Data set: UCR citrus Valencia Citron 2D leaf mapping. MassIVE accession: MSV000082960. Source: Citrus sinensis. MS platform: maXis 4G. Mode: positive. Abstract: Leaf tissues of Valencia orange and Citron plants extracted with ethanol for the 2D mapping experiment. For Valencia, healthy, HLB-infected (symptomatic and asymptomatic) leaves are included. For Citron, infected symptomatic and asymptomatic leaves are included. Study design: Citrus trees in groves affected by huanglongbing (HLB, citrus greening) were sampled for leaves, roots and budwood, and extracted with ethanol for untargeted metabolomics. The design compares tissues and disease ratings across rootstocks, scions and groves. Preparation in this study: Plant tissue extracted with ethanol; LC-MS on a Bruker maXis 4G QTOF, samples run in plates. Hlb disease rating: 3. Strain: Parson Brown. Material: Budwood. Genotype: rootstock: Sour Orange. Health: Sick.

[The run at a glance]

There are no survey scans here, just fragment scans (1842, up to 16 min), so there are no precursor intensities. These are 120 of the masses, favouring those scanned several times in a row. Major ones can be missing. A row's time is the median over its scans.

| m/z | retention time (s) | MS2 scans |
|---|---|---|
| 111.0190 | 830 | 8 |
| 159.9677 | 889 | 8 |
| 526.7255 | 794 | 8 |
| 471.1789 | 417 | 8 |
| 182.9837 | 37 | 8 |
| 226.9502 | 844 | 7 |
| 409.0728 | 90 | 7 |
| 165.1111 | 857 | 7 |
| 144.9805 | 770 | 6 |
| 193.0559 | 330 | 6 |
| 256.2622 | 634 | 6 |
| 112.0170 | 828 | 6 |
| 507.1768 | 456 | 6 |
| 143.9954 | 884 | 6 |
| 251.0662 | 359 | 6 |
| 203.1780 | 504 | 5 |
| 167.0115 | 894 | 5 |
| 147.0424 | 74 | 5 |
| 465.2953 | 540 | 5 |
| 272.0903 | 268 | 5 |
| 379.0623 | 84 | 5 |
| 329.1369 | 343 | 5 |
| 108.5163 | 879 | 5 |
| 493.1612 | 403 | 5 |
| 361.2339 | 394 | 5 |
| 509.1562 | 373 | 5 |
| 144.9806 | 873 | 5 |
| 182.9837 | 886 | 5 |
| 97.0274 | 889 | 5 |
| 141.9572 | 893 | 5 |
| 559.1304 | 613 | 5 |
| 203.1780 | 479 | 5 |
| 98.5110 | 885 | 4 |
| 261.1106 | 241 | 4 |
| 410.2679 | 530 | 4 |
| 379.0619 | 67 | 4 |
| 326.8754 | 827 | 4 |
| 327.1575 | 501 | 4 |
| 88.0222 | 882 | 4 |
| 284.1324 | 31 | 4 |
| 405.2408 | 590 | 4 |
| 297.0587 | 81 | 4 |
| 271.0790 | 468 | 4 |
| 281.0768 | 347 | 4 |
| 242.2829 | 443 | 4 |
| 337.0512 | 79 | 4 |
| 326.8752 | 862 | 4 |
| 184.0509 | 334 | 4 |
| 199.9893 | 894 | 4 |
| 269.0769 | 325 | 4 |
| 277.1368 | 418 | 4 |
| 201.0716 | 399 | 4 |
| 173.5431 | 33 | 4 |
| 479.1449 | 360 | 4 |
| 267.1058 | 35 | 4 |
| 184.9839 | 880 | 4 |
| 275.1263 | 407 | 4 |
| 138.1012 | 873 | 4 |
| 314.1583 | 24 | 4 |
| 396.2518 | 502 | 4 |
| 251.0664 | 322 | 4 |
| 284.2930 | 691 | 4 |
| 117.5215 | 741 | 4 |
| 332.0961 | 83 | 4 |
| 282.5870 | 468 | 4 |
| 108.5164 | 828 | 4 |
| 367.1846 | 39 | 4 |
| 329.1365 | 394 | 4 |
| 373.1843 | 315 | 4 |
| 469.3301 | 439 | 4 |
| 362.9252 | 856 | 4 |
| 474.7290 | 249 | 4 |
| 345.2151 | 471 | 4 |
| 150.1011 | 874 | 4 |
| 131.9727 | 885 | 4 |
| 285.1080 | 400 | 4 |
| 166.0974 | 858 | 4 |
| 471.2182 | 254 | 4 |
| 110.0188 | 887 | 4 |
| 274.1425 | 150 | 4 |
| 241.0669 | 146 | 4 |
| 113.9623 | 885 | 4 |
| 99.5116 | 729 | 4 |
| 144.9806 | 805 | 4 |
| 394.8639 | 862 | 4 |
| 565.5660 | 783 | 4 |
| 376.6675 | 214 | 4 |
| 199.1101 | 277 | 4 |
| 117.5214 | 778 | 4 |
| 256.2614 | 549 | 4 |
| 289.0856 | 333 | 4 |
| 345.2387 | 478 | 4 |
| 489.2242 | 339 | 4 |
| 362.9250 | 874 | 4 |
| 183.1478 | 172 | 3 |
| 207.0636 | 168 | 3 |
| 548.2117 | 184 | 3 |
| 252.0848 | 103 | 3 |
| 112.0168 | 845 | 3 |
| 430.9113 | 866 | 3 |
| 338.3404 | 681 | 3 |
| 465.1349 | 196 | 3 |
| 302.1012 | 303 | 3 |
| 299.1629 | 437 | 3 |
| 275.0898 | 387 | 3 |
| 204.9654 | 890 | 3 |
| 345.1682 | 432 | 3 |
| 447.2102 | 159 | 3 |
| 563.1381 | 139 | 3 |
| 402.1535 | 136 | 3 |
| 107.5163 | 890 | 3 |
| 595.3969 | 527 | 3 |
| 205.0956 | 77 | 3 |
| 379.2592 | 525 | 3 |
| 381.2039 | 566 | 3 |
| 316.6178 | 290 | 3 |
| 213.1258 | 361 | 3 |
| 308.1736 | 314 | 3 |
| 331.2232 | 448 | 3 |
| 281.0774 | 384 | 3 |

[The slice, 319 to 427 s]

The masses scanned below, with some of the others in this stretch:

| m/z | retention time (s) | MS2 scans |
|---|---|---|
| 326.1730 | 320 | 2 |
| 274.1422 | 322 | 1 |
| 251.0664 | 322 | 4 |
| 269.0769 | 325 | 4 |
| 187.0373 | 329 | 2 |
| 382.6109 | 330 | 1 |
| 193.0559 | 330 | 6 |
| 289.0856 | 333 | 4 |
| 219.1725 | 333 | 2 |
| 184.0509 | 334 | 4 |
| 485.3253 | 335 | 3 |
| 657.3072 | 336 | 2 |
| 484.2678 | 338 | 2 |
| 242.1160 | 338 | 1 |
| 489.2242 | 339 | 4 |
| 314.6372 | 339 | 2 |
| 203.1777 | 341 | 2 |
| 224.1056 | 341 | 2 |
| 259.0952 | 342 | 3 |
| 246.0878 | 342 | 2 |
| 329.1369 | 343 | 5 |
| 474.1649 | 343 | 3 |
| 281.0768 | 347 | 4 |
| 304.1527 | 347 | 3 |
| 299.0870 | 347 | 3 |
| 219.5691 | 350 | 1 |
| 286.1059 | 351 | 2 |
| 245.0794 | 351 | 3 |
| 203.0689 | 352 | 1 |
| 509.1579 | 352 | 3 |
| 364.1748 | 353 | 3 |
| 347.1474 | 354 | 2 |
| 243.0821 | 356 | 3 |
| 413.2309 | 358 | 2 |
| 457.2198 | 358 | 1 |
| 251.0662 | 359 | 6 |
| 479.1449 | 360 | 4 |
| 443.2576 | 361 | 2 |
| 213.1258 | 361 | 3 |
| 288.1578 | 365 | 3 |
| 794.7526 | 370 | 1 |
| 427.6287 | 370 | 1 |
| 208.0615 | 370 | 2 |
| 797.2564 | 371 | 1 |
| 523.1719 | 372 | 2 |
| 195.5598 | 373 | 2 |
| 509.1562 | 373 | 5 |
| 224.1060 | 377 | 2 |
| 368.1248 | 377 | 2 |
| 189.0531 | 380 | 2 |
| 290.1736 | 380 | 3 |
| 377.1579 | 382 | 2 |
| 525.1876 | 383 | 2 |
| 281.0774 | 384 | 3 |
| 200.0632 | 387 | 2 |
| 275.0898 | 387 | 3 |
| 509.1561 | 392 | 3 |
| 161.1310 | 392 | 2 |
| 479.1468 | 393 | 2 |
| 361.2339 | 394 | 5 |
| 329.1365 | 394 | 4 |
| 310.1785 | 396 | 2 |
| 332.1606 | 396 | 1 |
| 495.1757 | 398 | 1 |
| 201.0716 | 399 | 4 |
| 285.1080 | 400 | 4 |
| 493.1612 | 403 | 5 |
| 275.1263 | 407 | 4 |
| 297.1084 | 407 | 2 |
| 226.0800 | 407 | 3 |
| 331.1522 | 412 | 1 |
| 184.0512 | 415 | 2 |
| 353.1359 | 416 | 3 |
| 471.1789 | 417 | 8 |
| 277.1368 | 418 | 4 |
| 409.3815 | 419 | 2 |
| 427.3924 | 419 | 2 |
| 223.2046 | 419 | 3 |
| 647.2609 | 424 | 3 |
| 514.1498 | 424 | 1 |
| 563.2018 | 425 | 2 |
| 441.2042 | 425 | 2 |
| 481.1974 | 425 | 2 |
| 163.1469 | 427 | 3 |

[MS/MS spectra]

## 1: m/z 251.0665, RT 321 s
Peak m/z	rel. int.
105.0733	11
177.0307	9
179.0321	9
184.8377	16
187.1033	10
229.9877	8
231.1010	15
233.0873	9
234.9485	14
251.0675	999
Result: Ion formula C14H12NaO3+; adduct and structure open. This ion alone may not settle the call.

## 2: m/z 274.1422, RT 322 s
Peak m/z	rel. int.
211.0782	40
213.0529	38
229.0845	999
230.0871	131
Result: Ion formula C16H20NO3+; adduct and structure open. This scan alone may not settle the call. Estimated probability 0.93.
Annotated peaks: 229.0845 = C14H13O3+

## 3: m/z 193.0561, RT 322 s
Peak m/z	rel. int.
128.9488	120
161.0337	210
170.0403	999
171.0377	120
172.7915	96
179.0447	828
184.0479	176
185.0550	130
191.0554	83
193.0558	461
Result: Likely calcium adduct ion: CaC6H17O2S+. Estimated probability 0.65.

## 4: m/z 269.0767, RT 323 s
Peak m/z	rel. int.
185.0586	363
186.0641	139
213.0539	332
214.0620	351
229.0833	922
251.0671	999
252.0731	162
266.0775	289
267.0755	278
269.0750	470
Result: Tentative composition C14H14NaO4+. This scan alone may not settle the call. Estimated probability 0.63.
Annotated peaks: 185.0586 = C12H9O2+ | 213.0539 = C13H9O3+ | 251.0671 = C14H12NaO3+ | 269.0750 = precursor

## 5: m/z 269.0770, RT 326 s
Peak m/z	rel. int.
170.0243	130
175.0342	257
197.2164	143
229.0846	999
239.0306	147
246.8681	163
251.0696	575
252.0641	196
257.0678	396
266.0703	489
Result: Tentative composition C14H14NaO4+. This scan alone may not settle the call.

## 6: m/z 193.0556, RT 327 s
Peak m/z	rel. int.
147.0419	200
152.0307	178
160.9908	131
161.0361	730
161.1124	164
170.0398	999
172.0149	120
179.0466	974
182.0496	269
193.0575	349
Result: Likely calcium adduct ion: CaC6H17O2S+. Estimated probability 0.65.

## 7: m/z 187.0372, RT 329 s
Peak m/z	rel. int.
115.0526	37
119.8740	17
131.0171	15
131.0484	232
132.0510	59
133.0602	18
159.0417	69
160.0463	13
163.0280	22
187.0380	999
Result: Likely formula C11H6O3 ([M+H]+, ion C11H7O3+). Estimated probability 0.80. Class: Coumarins and derivatives. This scan alone may not settle the call.
Annotated peaks: 115.0526 = C9H7+ | 131.0484 = C9H7O+ | 159.0417 = C10H7O2+ | 187.0380 = precursor
Possible structures for C11H6O3 [M+H]+ (probability): angelicin, O=c1ccc2ccc3occc3c2o1: 18% | Pseudoisopsoralen, O=c1ccc2ccc3ccoc3c2o1: 9% | Psoralen, O=c1ccc2cc3ccoc3cc2o1: 7% | pyrano[3,2-b][1]benzofuran-2-one, O=c1ccc2oc3ccccc3c2o1: 7% | furo[2,3-f]chromen-9-one, O=c1ccoc2ccc3ccoc3c12: 6% | not listed: 53%

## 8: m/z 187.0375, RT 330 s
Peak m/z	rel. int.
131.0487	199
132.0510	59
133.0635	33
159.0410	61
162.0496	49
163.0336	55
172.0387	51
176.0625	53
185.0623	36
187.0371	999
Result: Tentative composition C11H7O3+. This scan alone may not settle the call.

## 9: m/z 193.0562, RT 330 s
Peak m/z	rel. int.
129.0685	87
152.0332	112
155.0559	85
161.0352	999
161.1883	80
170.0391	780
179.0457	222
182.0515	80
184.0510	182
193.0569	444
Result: Likely calcium adduct ion: CaC6H17O2S+. Estimated probability 0.60.

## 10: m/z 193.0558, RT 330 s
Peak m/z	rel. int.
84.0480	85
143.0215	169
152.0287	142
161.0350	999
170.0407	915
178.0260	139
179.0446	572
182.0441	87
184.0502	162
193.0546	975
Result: Likely calcium adduct ion: CaC6H17O2S+. Estimated probability 0.59.

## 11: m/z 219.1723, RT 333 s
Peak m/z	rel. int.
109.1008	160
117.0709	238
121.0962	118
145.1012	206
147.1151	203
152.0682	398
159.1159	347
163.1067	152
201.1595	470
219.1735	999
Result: Ion formula C15H23O+; adduct and structure open. This scan alone may not settle the call.

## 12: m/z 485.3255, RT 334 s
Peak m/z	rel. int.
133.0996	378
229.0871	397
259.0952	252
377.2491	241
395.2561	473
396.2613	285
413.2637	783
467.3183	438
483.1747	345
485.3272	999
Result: Unassigned.

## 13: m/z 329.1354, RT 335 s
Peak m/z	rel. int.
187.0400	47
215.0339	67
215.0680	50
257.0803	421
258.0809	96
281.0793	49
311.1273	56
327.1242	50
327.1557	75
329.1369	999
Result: Tentative composition C19H21O5+. This scan alone may not settle the call. Estimated probability 0.79.
Annotated peaks: 215.0339 = C12H7O4+ | 215.0680 = C13H11O3+ | 257.0803 = C15H13O4+ | 281.0793 = C17H13O4+ | 311.1273 = C19H19O4+ | 329.1369 = precursor

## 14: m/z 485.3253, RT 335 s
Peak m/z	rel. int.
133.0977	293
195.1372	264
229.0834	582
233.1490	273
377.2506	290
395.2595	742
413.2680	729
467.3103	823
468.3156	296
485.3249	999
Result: Ion formula C30H45O5+; adduct and structure open.

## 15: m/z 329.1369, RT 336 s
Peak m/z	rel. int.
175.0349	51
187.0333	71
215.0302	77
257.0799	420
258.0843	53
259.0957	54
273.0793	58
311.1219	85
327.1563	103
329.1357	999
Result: Tentative composition C19H21O5+. This scan alone may not settle the call. Estimated probability 0.81.
Annotated peaks: 215.0302 = C12H7O4+ | 257.0799 = C15H13O4+ | 259.0957 = C15H15O4+ | 329.1357 = precursor

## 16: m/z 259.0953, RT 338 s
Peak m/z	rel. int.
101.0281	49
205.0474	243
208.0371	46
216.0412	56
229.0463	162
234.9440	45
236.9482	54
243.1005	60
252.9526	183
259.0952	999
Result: Ion formula C15H15O4+; adduct and structure open. This scan alone may not settle the call.

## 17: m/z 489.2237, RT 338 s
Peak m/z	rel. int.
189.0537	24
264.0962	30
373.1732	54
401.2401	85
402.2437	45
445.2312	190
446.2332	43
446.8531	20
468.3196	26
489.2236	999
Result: Likely formula C28H34O6 ([M+Na]+, ion C28H34NaO6+). This scan alone may not settle the call. Estimated probability 0.81.
Annotated peaks: 189.0537 = C11H9O3+ | 373.1732 = C23H26NaO3+ | 401.2401 = C26H34NaO2+ | 445.2312 = C27H34NaO4+ | 489.2236 = precursor

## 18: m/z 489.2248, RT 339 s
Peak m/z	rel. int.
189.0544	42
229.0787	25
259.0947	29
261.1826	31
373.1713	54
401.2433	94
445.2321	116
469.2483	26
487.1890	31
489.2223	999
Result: Likely formula C28H34O6 ([M+Na]+, ion C28H34NaO6+). This scan alone may not settle the call. Estimated probability 0.81.
Annotated peaks: 189.0544 = C11H9O3+ | 259.0947 = C15H15O4+ | 373.1713 = C23H26NaO3+ | 445.2321 = C27H34NaO4+ | 489.2223 = precursor

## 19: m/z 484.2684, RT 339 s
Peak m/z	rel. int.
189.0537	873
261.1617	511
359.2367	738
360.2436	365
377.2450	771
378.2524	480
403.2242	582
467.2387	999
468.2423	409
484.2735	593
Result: Comes out with scan 17, and the two masses fit one molecule, C28H34O6, as [M+Na]+ there and [M+NH4]+ here. Without that clue: Neutral losses: NH3 to 467.2387.

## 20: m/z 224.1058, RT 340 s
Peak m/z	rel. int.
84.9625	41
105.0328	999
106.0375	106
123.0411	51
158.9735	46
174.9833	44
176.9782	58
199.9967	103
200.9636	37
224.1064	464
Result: Ion formula C15H14NO+; adduct and structure open. This scan alone may not settle the call. Estimated probability 0.98.
Annotated peaks: 105.0328 = C7H5O+ | 224.1064 = precursor

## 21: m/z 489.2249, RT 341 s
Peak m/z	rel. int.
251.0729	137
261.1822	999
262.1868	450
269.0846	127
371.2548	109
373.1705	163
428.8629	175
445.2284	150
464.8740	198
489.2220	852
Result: Likely formula C28H34O6 ([M+Na]+, ion C28H34NaO6+). This scan alone may not settle the call. Estimated probability 0.81.
Annotated peaks: 445.2284 = C27H34NaO4+ | 489.2220 = precursor

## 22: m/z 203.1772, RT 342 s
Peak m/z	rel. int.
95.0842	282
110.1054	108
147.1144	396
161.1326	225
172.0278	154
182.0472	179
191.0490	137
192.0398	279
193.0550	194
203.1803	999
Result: Neutral losses: C4H8 to 147.1144.

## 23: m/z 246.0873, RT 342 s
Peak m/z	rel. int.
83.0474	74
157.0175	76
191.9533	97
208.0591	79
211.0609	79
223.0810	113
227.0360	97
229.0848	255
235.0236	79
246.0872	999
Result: Ion formula C15H13NNaO+; adduct and structure open. This ion alone may not settle the call.

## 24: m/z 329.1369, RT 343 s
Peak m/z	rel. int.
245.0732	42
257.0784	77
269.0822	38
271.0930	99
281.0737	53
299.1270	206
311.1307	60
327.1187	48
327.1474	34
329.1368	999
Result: Tentative composition C19H21O5+. This scan alone may not settle the call. Estimated probability 0.81.
Annotated peaks: 257.0784 = C15H13O4+ | 271.0930 = C16H15O4+ | 299.1270 = C18H19O4+ | 329.1368 = precursor

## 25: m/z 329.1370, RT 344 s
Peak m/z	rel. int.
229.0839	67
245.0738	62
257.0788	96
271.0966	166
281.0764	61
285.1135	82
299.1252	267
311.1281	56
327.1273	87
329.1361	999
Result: Tentative composition C19H21O5+. Estimated probability 0.57.
Annotated peaks: 229.0839 = C14H13O3+ | 257.0788 = C15H13O4+ | 271.0966 = C16H15O4+ | 281.0764 = C17H13O4+ | 299.1252 = C18H19O4+ | 311.1281 = C19H19O4+ | 329.1361 = precursor

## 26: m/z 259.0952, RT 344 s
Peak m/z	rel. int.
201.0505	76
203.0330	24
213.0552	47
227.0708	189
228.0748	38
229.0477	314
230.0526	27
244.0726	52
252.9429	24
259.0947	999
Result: Ion formula C15H15O4+; adduct and structure open. This scan alone may not settle the call. Estimated probability 0.97.
Annotated peaks: 203.0330 = C11H7O4+ | 229.0477 = C13H9O4+ | 259.0947 = precursor
Possible structures for C15H14O4 [M+H]+ (probability): Alloxanthoxyletin, COc1cc2oc(=O)ccc2c2c1C=CC(C)(C)O2: 14% | Xanthoxyletin, COc1c2c(cc3oc(=O)ccc13)OC(C)(C)C=C2: 5% | 5-Methoxyseselin, COc1cc2c(c3oc(=O)ccc13)C=CC(C)(C)O2: 4% | 4-methoxy-8,8-dimethylpyrano[2,3-f]chromen-2-one, COc1cc(=O)oc2c3c(ccc12)OC(C)(C)C=C3: 4% | not listed: 73%

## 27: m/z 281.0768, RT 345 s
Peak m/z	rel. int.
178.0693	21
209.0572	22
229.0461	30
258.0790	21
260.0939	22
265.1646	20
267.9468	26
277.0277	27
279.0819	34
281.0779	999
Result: Tentative composition C15H14NaO4+. This scan alone may not settle the call.

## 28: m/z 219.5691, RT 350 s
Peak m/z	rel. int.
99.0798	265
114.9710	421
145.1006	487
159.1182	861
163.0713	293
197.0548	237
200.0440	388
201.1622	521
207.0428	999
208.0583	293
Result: Unassigned.

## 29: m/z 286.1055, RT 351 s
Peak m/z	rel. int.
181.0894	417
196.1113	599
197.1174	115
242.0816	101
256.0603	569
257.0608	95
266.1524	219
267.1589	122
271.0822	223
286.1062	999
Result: Likely formula C16H15NO4 ([M+H]+, ion C16H16NO4+). This scan alone may not settle the call. Estimated probability 0.75.
Annotated peaks: 196.1113 = C14H14N+ | 256.0603 = C14H10NO4+ | 286.1062 = precursor

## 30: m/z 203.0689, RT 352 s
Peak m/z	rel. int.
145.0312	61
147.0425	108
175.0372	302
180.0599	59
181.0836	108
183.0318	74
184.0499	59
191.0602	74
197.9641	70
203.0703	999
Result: Ion formula C12H11O3+; adduct and structure open. This scan alone may not settle the call.

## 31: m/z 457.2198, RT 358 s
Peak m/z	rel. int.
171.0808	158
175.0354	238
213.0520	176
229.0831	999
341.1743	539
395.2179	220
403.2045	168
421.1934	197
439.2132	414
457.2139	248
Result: Neutral losses: 2 H2O to 421.1934.

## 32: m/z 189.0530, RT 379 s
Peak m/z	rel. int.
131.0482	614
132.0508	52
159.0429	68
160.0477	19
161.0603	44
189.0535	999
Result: Likely formula C11H8O3 ([M+H]+, ion C11H9O3+). This scan alone may not settle the call. Estimated probability 0.75.
Annotated peaks: 131.0482 = C9H7O+ | 159.0429 = C10H7O2+ | 189.0535 = precursor

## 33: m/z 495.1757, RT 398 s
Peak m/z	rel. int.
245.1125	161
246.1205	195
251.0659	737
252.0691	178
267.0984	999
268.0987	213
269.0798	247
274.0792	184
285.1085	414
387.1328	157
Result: Candidate ion formulas, none certain: C26H27N2O8+ 0.08.

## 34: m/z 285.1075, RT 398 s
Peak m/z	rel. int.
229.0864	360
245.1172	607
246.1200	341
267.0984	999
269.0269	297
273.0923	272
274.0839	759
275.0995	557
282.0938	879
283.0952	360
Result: Tentative composition C15H18NaO4+. This scan alone may not settle the call. Much of the strong signal is not assigned to this ion.

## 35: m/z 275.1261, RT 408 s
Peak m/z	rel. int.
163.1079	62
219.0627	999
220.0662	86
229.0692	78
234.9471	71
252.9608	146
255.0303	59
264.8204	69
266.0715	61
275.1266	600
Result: Likely formula C16H18O4 ([M+H]+, ion C16H19O4+). This scan alone may not settle the call. Estimated probability 0.82.
Annotated peaks: 219.0627 = C12H11O4+ | 275.1266 = precursor
Possible structures for C16H18O4 [M+H]+ (probability): Coumurrayin, COc1cc(OC)c2ccc(=O)oc2c1CC=C(C)C: 25% | COc1ccc2oc(=O)c(CC=C(C)C)c(O)c2c1C: 3% | not listed: 72%

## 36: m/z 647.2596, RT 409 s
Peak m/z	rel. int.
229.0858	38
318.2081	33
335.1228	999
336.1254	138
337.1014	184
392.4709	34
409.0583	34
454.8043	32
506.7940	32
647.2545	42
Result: Ion formula C38H40NaO8+; adduct and structure open. This scan alone may not settle the call. Estimated probability 0.95.

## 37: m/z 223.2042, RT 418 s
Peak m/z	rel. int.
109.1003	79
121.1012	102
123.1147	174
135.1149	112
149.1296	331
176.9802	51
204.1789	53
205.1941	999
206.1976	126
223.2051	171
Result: Likely formula C15H26O ([M+H]+, ion C15H27O+). This scan alone may not settle the call. Estimated probability 0.90.
Annotated peaks: 109.1003 = C8H13+ | 121.1012 = C9H13+ | 123.1147 = C9H15+ | 135.1149 = C10H15+ | 205.1941 = C15H25+ | 223.2051 = precursor
Possible structures for C15H26O [M+H]+ (probability): Guaiol(-), CC1CCC(C(C)(C)O)CC2=C1CCC2C: 31% | Patchoulol, CC1CCC2(O)C(C)(C)C3CCC2(C)C1C3: 6% | not listed: 63%

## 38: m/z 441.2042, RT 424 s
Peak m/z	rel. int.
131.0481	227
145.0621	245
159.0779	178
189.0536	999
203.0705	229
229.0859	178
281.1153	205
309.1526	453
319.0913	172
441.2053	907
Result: Likely calcium adduct ion: CaC17H39NO7S+. Estimated probability 0.61.

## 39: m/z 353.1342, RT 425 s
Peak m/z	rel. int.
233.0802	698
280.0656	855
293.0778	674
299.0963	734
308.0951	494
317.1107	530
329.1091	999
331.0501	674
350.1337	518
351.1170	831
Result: Tentative composition C16H21N2O7+. The call may need more than this one scan.

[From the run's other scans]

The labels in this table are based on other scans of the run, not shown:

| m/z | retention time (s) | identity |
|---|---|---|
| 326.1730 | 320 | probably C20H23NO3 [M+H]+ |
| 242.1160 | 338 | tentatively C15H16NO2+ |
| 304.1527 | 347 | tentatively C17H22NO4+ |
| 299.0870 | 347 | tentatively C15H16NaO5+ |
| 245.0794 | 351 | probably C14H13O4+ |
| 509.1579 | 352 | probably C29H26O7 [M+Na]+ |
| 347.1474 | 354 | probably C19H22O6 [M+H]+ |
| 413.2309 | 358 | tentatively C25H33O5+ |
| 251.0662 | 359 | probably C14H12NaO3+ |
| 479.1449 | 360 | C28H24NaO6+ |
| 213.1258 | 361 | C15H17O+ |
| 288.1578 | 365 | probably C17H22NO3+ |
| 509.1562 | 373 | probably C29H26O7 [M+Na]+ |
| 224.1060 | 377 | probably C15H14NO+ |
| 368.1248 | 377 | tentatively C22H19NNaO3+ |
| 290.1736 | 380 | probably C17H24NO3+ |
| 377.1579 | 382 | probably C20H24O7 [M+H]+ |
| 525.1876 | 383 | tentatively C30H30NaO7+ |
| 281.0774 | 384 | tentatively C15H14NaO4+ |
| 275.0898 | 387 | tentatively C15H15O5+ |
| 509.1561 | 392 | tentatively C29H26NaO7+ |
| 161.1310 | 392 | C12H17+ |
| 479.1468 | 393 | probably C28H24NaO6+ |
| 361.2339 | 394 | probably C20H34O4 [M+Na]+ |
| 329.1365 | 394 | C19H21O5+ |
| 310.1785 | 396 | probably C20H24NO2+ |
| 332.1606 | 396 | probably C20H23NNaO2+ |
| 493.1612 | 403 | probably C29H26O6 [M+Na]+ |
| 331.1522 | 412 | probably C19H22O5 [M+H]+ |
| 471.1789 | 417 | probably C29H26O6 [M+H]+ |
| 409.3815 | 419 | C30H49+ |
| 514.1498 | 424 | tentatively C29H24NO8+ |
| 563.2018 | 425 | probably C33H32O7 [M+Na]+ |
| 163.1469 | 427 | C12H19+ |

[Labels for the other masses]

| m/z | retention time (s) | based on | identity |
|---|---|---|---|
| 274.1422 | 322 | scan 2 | probably C16H20NO3+ |
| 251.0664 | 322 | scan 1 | probably C14H12NaO3+ |
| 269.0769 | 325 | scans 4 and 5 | tentatively C14H14NaO4+ |
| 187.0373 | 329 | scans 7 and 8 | probably C11H6O3 [M+H]+ |
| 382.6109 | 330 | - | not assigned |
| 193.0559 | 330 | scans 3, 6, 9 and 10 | probably a calcium adduct ion |
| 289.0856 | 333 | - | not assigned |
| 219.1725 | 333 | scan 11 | probably C15H23O+ |
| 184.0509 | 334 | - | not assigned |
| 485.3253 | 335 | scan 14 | probably C30H45O5+ |
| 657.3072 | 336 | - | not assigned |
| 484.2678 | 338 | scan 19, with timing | probably [M+NH4]+ of the molecule that gives 489.2242 (C28H34O6) |
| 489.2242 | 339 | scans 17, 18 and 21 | probably C28H34O6 [M+Na]+ |
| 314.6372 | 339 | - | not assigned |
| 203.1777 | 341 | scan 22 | not assigned |
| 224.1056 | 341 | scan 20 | probably C15H14NO+ |
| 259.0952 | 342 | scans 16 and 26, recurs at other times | probably C15H15O4+ (perhaps background, or a peak's tail) |
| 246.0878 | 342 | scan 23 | probably C15H13NNaO+ |
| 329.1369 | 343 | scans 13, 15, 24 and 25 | tentatively C19H21O5+ |
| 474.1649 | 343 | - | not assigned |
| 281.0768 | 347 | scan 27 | tentatively C15H14NaO4+ |
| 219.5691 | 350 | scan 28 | not assigned |
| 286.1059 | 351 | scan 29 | probably C16H15NO4 [M+H]+ |
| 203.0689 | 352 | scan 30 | probably C12H11O3+ |
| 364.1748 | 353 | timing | probably [M+NH4]+ of the molecule that gives 347.1474 (C19H22O6) |
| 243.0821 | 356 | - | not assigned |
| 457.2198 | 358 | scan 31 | not assigned |
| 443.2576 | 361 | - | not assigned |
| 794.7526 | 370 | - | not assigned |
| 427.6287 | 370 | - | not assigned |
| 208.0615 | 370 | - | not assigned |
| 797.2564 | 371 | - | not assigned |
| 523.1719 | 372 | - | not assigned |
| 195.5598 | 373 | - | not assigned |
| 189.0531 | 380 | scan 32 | probably C11H8O3 [M+H]+ |
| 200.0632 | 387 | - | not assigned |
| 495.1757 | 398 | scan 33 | not assigned |
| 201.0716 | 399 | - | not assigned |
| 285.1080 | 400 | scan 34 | tentatively C15H18NaO4+ (the spectrum may be mixed) |
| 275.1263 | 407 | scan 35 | probably C16H18O4 [M+H]+ |
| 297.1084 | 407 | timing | probably [M+Na]+ of the molecule that gives 275.1263 (C16H18O4) |
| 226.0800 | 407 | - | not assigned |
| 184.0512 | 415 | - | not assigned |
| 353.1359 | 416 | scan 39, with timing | tentatively C16H21N2O7+, though it may just be [M+Na]+ of the molecule that gives 331.1522 (C19H22O5) |
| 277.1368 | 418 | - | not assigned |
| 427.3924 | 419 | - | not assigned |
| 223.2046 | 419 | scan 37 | probably C15H26O [M+H]+ |
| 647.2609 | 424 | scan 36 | probably C38H40NaO8+ |
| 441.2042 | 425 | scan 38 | probably a calcium adduct ion |
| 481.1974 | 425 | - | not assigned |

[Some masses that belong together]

- At 339 s, 2 masses probably come from one molecule, C28H34O6: 489.2242 [M+Na]+ and 484.2678 [M+NH4]+.
- At 354 s, 2 masses probably come from one molecule, C19H22O6: 347.1474 [M+H]+ and 364.1748 [M+NH4]+.
- At 407 s, 2 masses probably come from one molecule, C16H18O4: 275.1263 [M+H]+ and 297.1084 [M+Na]+.